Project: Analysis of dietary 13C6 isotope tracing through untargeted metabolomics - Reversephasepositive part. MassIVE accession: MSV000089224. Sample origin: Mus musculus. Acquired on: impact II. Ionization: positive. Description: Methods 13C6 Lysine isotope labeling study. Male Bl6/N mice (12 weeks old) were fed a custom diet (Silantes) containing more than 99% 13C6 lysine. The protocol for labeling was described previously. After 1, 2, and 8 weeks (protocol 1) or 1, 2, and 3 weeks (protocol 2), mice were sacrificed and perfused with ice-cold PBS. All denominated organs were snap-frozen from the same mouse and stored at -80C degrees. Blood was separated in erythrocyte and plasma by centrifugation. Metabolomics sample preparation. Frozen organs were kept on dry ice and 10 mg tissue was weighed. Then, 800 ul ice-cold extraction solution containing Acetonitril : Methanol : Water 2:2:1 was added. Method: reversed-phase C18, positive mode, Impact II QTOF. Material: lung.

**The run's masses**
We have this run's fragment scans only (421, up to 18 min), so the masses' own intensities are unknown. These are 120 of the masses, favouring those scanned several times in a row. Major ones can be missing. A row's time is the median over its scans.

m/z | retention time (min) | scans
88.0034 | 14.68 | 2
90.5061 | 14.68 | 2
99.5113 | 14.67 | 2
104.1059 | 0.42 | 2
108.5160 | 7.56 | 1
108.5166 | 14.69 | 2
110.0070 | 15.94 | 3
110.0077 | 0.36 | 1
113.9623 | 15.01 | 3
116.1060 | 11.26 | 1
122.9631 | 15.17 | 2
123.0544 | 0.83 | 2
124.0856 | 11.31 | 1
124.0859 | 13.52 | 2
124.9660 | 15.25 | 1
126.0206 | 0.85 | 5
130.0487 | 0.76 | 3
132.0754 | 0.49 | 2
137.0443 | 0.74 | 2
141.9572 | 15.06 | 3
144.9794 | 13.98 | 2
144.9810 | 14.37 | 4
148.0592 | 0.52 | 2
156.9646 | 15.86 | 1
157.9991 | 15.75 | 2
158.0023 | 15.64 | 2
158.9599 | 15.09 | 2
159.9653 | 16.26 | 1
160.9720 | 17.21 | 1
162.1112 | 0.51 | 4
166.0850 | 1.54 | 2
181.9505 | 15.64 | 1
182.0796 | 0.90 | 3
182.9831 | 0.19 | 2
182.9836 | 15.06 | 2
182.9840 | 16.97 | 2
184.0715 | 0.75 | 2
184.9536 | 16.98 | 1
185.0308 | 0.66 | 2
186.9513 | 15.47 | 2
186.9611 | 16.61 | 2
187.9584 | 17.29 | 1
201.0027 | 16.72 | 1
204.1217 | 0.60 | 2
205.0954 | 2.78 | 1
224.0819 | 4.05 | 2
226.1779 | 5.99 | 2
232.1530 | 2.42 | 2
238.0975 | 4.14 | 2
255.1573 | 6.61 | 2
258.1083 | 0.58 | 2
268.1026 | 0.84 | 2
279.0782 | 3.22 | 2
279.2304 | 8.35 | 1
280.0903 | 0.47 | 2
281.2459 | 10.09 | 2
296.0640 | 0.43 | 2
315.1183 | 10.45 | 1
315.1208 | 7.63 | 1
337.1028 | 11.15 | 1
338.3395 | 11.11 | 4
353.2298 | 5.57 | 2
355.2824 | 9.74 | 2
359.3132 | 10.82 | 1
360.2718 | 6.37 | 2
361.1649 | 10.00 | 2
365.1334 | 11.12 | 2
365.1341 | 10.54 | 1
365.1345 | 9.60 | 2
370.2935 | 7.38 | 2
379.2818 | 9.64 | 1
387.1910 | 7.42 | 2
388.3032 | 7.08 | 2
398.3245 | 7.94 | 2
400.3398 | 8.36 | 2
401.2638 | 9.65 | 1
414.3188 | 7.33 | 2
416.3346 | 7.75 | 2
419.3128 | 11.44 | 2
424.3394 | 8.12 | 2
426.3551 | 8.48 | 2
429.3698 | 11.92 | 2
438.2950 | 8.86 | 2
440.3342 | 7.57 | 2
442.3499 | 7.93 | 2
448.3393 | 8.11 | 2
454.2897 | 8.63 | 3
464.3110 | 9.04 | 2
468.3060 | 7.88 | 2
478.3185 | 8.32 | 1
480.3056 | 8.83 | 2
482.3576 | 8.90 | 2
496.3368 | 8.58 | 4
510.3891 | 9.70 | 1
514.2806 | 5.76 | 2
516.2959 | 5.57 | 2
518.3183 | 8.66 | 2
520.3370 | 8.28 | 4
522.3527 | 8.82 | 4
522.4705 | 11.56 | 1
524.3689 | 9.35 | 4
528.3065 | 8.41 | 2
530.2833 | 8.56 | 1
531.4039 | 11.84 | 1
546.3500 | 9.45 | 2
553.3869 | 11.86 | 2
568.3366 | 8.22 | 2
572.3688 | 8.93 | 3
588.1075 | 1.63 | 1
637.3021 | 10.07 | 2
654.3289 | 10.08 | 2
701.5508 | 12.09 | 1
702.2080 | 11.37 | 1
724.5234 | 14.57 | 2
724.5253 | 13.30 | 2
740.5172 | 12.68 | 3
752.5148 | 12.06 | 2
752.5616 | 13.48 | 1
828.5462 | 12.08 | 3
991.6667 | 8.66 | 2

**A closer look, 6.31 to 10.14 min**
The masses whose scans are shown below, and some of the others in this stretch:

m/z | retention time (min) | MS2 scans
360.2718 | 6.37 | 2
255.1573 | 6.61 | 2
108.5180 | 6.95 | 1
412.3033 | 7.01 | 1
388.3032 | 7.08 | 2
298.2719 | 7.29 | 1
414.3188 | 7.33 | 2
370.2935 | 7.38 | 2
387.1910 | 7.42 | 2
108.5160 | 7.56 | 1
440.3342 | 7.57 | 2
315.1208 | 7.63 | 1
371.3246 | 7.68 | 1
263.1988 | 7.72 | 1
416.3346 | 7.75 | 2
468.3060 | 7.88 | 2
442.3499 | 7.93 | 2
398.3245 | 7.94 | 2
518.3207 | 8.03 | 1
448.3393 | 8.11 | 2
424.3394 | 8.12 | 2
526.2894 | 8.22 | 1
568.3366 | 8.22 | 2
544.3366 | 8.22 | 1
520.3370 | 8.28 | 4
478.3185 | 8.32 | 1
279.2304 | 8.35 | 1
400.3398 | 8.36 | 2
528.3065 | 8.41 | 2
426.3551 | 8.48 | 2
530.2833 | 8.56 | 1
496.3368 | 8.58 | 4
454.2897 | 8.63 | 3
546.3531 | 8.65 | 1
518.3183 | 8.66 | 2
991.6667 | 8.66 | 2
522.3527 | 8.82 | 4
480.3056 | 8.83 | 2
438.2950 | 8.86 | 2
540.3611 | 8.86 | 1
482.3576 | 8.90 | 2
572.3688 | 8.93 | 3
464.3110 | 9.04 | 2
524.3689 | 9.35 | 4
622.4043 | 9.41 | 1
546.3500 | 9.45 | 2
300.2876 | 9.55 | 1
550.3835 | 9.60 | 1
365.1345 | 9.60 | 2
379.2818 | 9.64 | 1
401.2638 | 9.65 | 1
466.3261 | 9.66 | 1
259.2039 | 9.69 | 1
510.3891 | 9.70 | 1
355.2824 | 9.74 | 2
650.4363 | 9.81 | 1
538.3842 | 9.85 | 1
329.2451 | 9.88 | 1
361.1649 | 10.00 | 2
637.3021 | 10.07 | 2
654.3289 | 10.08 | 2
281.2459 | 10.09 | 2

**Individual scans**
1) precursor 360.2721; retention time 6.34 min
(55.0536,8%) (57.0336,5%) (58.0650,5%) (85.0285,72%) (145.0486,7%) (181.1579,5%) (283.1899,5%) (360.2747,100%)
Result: Composition C19H38NO5+; not identified further. (p = 1.00) Likely class: Fatty Acyls.

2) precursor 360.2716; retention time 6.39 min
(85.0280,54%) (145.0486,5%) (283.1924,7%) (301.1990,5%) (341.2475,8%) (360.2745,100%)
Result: Composition C19H38NO5+; not identified further. (p = 0.98)

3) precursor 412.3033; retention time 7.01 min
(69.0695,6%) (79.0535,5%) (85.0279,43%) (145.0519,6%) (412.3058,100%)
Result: Composition C23H42NO5+; not identified further. (p = 0.92)

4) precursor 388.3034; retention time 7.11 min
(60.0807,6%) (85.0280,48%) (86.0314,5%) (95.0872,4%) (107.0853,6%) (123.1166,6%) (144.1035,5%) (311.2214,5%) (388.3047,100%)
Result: Lipid: CAR 14:0;O (C21H41NO5, [M+H]+).

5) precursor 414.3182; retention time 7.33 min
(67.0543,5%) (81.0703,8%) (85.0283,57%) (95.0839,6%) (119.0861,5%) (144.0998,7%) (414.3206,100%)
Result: Composition C23H44NO5+; not identified further. (p = 1.00) Likely class: Fatty Acyls.

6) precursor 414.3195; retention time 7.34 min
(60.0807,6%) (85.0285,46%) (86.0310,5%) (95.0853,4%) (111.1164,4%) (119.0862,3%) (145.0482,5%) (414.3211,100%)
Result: Level 3: CAR 16:1;O | C23H43NO5 | [M+H]+.

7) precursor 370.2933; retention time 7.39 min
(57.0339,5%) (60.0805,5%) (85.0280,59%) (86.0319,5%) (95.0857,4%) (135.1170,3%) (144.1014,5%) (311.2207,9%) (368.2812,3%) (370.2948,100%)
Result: Lipid: CAR 14:1 (C21H39NO4, [M+H]+). The chain is known only by its carbons and double bonds.

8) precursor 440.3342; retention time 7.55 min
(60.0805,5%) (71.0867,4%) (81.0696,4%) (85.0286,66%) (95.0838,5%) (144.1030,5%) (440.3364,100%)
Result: [M+H]+ of CAR 18:2;O, C25H45NO5 (rule-based lipid annotation).

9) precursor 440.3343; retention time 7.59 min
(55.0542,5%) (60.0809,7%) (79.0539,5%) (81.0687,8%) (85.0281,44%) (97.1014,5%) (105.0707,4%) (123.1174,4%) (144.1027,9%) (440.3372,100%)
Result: Fragments are those of a acylcarnitine. Mass fits CAR 18:2;O, C25H45NO5, as [M+H]+.

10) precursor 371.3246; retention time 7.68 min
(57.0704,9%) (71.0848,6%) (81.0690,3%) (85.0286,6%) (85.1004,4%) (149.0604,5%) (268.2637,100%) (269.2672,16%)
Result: Formula C21H43N2O3, ion [M]+. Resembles Myristamidopropyl betaine (CCCCCCCCCCCCCC(=O)NCCC[N+](C)(C)CC(=O)O) but not peak for peak; possibly an isomer. Chain isomers are possible.

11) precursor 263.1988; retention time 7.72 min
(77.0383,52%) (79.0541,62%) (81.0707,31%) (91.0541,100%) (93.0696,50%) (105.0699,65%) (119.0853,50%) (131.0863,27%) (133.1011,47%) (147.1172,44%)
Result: Level 4: C17H26O2 | [M+H]+.

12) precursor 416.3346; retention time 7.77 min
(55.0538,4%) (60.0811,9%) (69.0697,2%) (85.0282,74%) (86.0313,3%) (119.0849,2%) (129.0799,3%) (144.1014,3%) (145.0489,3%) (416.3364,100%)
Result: [M+H]+ of CAR 16:0;O, C23H45NO5 (rule-based lipid annotation). The places of the oxygens and of any double bond are not determined.

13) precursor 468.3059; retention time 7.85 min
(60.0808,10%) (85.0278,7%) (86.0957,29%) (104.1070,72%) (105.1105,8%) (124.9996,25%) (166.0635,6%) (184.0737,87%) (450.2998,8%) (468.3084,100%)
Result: Lipid: LPC 14:0 (C22H46NO7P, [M+H]+).

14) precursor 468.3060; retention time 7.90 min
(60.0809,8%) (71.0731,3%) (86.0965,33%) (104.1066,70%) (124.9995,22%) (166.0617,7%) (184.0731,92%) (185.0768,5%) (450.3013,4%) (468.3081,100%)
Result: Fragments are those of a lysophosphatidylcholine. Mass fits LPC 14:0, C22H46NO7P, as [M+H]+. The spectrum gives chain length, not branching or attachment site.

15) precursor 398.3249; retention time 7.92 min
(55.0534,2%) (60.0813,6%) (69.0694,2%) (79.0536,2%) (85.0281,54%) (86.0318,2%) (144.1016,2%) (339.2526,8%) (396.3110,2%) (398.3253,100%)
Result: Fragments are those of a acylcarnitine. Mass fits CAR 16:1, C23H43NO4, as [M+H]+.

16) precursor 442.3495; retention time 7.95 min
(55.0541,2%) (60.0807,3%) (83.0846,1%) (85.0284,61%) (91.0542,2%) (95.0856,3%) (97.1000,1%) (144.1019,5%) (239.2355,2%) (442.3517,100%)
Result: Level 3: CAR 18:1;O | C25H47NO5 | [M+H]+.

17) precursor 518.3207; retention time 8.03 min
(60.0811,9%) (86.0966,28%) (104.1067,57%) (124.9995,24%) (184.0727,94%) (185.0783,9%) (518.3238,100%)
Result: [M+H]+ of LPC 18:3, C26H48NO7P (rule-based lipid annotation).

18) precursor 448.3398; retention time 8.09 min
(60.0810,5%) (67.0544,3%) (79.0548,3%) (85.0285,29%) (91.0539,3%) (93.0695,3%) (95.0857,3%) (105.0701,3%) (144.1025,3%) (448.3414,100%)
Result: CAR 20:4, C27H45NO4, [M+H]+ (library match).

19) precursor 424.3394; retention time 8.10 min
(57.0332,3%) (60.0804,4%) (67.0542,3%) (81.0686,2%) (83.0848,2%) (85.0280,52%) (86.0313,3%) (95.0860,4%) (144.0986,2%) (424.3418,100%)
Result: Composition C25H46NO4+; not identified further. (p = 1.00)

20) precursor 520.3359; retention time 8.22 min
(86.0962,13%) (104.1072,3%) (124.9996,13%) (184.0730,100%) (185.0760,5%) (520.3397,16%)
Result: Lipid: LPC 18:2 (C26H50NO7P, [M+H]+).

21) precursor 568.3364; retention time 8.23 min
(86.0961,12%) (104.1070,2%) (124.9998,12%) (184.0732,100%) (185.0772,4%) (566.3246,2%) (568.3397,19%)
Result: Level 3: LPC 22:6 | C30H50NO7P | [M+H]+.

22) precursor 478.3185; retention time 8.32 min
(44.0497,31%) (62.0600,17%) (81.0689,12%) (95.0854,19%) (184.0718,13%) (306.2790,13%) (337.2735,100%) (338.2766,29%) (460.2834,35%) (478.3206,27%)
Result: Ion formula probably C33H40N3+. A better scan would help confirm this.

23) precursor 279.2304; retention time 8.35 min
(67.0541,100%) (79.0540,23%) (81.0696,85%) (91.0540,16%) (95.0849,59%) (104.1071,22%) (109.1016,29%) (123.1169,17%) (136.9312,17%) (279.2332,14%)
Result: Composition C18H31O2+; not identified further. (p = 1.00)

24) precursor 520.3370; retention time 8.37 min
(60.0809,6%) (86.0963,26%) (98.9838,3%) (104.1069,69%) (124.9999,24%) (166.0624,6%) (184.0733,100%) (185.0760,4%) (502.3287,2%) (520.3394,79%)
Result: [M+H]+ of LPC 18:2, C26H50NO7P (rule-based lipid annotation).

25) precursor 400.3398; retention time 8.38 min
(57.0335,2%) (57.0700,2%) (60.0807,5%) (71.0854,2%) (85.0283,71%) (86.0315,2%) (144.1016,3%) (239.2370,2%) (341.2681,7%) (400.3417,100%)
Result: Composition C23H46NO4+; not identified further. (p = 1.00)

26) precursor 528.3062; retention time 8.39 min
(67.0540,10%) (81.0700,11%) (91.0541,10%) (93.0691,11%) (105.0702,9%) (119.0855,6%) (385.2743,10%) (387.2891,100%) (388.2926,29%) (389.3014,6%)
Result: [M+H]+ of LPE 22:5, C27H46NO7P (rule-based lipid annotation).

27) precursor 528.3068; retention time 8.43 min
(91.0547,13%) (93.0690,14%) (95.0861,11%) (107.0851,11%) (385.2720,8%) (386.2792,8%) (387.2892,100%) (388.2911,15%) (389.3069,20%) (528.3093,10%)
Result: Level 3: LPE 22:5 | C27H46NO7P | [M+H]+.

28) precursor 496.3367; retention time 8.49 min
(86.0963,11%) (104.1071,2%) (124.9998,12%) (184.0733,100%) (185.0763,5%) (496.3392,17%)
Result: Fragments are those of a lysophosphatidylcholine. Mass fits LPC 16:0, C24H50NO7P, as [M+H]+. Branching and the place of the chain on the backbone are not determined.

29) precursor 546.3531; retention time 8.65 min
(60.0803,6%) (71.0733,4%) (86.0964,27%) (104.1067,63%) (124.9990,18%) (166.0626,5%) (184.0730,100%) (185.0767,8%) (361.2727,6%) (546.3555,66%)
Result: Lipid: LPC 20:3 (C28H52NO7P, [M+H]+).

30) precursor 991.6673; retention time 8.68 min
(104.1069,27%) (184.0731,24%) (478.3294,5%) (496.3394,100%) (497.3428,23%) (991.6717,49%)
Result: Comes out with scan 28, and together they fit one molecule, C24H50NO7P, as [M+H]+ there and [2M+H]+ here. That would make the ion C48H101N2O14P2+.

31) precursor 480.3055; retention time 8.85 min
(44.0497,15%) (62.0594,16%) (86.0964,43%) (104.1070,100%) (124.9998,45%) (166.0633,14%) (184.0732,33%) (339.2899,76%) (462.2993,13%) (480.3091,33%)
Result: Composition C23H47NO7P+; not identified further. (p = 1.00) Likely class: Glycerophospholipids.

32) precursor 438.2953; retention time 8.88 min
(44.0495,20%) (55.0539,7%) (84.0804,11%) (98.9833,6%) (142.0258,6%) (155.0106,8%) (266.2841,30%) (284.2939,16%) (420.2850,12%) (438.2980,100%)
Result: Composition C21H45NO6P+; not identified further. (p = 0.99)

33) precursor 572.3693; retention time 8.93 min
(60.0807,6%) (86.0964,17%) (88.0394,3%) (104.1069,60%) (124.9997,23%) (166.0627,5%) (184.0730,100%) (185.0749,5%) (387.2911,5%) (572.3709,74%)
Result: Level 3: LPC 22:4 | C30H54NO7P | [M+H]+.

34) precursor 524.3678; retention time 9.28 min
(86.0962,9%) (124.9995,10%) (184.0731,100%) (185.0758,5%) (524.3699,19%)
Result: Composition C26H55NO7P+; not identified further. (p = 1.00) Likely class: Glycerophospholipids.

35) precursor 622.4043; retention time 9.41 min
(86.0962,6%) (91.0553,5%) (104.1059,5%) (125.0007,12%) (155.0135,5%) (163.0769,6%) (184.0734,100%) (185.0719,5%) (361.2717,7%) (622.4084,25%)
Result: C31H61NO9P+; most likely C31H61NO9P as [M]+. No structure assigned. (p = 0.92)

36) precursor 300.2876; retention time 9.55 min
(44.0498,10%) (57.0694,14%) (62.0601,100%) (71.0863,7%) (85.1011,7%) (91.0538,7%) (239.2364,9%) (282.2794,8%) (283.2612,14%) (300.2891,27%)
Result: N-acylethanolamine; NAE 16:0; C18H37NO2; [M+H]+. Branching and the place of the chain on the backbone are not determined.

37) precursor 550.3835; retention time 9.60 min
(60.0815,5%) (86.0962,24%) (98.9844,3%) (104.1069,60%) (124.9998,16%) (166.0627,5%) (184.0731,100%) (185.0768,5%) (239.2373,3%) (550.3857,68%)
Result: LPC 20:1, C28H56NO7P, [M+H]+; lysophosphatidylcholine by its class-specific fragments.

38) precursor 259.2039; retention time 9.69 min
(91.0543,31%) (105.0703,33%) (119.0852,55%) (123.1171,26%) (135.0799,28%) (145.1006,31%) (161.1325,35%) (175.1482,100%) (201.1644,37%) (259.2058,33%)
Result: Composition C18H27O+; not identified further. (p = 1.00) Likely class: Prenol lipids.

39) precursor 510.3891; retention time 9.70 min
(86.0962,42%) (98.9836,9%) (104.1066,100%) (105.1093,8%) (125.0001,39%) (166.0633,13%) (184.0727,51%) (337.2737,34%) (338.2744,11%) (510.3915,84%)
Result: [M+H]+ of C26H56NO6P. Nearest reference: LPC O-18:0; the fit is partial. The spectrum gives chain length, not branching or attachment site.

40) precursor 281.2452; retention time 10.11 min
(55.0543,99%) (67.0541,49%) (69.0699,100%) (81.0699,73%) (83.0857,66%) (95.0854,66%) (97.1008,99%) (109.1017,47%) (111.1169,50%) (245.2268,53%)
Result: Composition C18H33O2+; not identified further. (p = 1.00)

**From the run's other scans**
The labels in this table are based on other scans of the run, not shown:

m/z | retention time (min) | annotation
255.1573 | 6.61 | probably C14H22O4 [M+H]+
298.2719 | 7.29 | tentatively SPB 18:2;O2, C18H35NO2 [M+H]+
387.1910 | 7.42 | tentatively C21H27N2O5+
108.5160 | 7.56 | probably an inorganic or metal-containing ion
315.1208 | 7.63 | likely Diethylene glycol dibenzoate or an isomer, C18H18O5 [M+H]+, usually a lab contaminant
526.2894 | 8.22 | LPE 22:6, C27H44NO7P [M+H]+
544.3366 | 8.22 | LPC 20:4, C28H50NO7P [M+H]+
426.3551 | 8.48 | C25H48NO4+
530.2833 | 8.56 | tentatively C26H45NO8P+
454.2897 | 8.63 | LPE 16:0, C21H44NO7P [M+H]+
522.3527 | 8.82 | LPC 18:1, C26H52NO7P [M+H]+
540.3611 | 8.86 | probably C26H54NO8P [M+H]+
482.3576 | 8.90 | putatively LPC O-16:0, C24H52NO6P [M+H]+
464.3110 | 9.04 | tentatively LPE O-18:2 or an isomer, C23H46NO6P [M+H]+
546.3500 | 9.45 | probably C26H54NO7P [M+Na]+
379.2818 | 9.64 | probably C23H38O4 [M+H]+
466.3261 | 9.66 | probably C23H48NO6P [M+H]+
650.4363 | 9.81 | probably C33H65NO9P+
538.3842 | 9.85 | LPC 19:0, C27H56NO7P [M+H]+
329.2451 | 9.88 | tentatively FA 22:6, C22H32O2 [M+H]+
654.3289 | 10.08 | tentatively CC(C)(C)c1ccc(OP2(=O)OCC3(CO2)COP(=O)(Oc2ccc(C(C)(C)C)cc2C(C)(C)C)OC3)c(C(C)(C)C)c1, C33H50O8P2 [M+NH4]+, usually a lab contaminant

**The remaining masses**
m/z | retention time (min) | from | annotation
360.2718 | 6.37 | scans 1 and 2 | C19H38NO5+
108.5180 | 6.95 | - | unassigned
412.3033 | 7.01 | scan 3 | C23H42NO5+
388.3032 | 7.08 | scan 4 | CAR 14:0;O, C21H41NO5 [M+H]+
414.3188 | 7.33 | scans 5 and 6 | CAR 16:1;O, C23H43NO5 [M+H]+
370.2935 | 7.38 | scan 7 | CAR 14:1, C21H39NO4 [M+H]+
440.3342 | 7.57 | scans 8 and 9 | CAR 18:2;O, C25H45NO5 [M+H]+
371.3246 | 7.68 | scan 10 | tentatively Myristamidopropyl betaine or an isomer, C21H43N2O3 [M]+, usually a lab contaminant
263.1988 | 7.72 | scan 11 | probably C17H26O2 [M+H]+
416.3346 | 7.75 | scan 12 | CAR 16:0;O, C23H45NO5 [M+H]+
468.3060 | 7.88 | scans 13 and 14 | LPC 14:0, C22H46NO7P [M+H]+
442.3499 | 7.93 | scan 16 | CAR 18:1;O, C25H47NO5 [M+H]+
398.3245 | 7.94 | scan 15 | CAR 16:1, C23H43NO4 [M+H]+
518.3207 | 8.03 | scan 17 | LPC 18:3, C26H48NO7P [M+H]+
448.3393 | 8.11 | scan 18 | putatively CAR 20:4, C27H45NO4 [M+H]+
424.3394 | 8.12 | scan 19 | C25H46NO4+
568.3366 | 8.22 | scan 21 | LPC 22:6, C30H50NO7P [M+H]+
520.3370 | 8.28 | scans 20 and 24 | LPC 18:2, C26H50NO7P [M+H]+
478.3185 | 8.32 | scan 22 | tentatively C33H40N3+
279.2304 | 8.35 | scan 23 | C18H31O2+
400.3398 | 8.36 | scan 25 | C23H46NO4+
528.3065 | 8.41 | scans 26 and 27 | LPE 22:5, C27H46NO7P [M+H]+
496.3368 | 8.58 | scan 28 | LPC 16:0, C24H50NO7P [M+H]+
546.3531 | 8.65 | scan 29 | LPC 20:3, C28H52NO7P [M+H]+
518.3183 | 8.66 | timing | probably [M+Na]+ of the molecule that gives 496.3368 (LPC 16:0)
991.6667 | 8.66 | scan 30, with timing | probably [2M+H]+ of the molecule that gives 496.3368 (LPC 16:0)
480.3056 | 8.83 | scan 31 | C23H47NO7P+
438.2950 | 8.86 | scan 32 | C21H45NO6P+
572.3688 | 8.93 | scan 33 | LPC 22:4, C30H54NO7P [M+H]+
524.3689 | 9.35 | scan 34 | C26H55NO7P+
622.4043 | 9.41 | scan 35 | probably C31H61NO9P [M]+
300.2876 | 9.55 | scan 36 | NAE 16:0, C18H37NO2 [M+H]+
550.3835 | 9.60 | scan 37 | LPC 20:1, C28H56NO7P [M+H]+
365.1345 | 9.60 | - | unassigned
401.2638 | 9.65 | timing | probably [M+Na]+ of the molecule that gives 379.2818 (C23H38O4)
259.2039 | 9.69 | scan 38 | C18H27O+
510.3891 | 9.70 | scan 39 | tentatively LPC O-18:0 or an isomer, C26H56NO6P [M+H]+
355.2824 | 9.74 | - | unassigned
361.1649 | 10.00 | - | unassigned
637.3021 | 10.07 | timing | probably [M+H]+ of the molecule that gives 654.3289 (C33H50O8P2), usually a lab contaminant
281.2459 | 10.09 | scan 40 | C18H33O2+

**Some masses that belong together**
- At 8.58 min, 3 masses probably come from one molecule, LPC 16:0 (C24H50NO7P): 496.3368 [M+H]+, 518.3183 [M+Na]+ and 991.6667 [2M+H]+.
- At 9.64 min, 2 masses probably come from one molecule, C23H38O4: 379.2818 [M+H]+ and 401.2638 [M+Na]+.
- At 10.08 min, 2 masses probably come from one molecule, tentatively CC(C)(C)c1ccc(OP2(=O)OCC3(CO2)COP(=O)(Oc2ccc(C(C)(C)C)cc2C(C)(C)C)OC3)c(C(C)(C)C)c1 (C33H50O8P2), usually a lab contaminant: 654.3289 [M+NH4]+ and 637.3021 [M+H]+.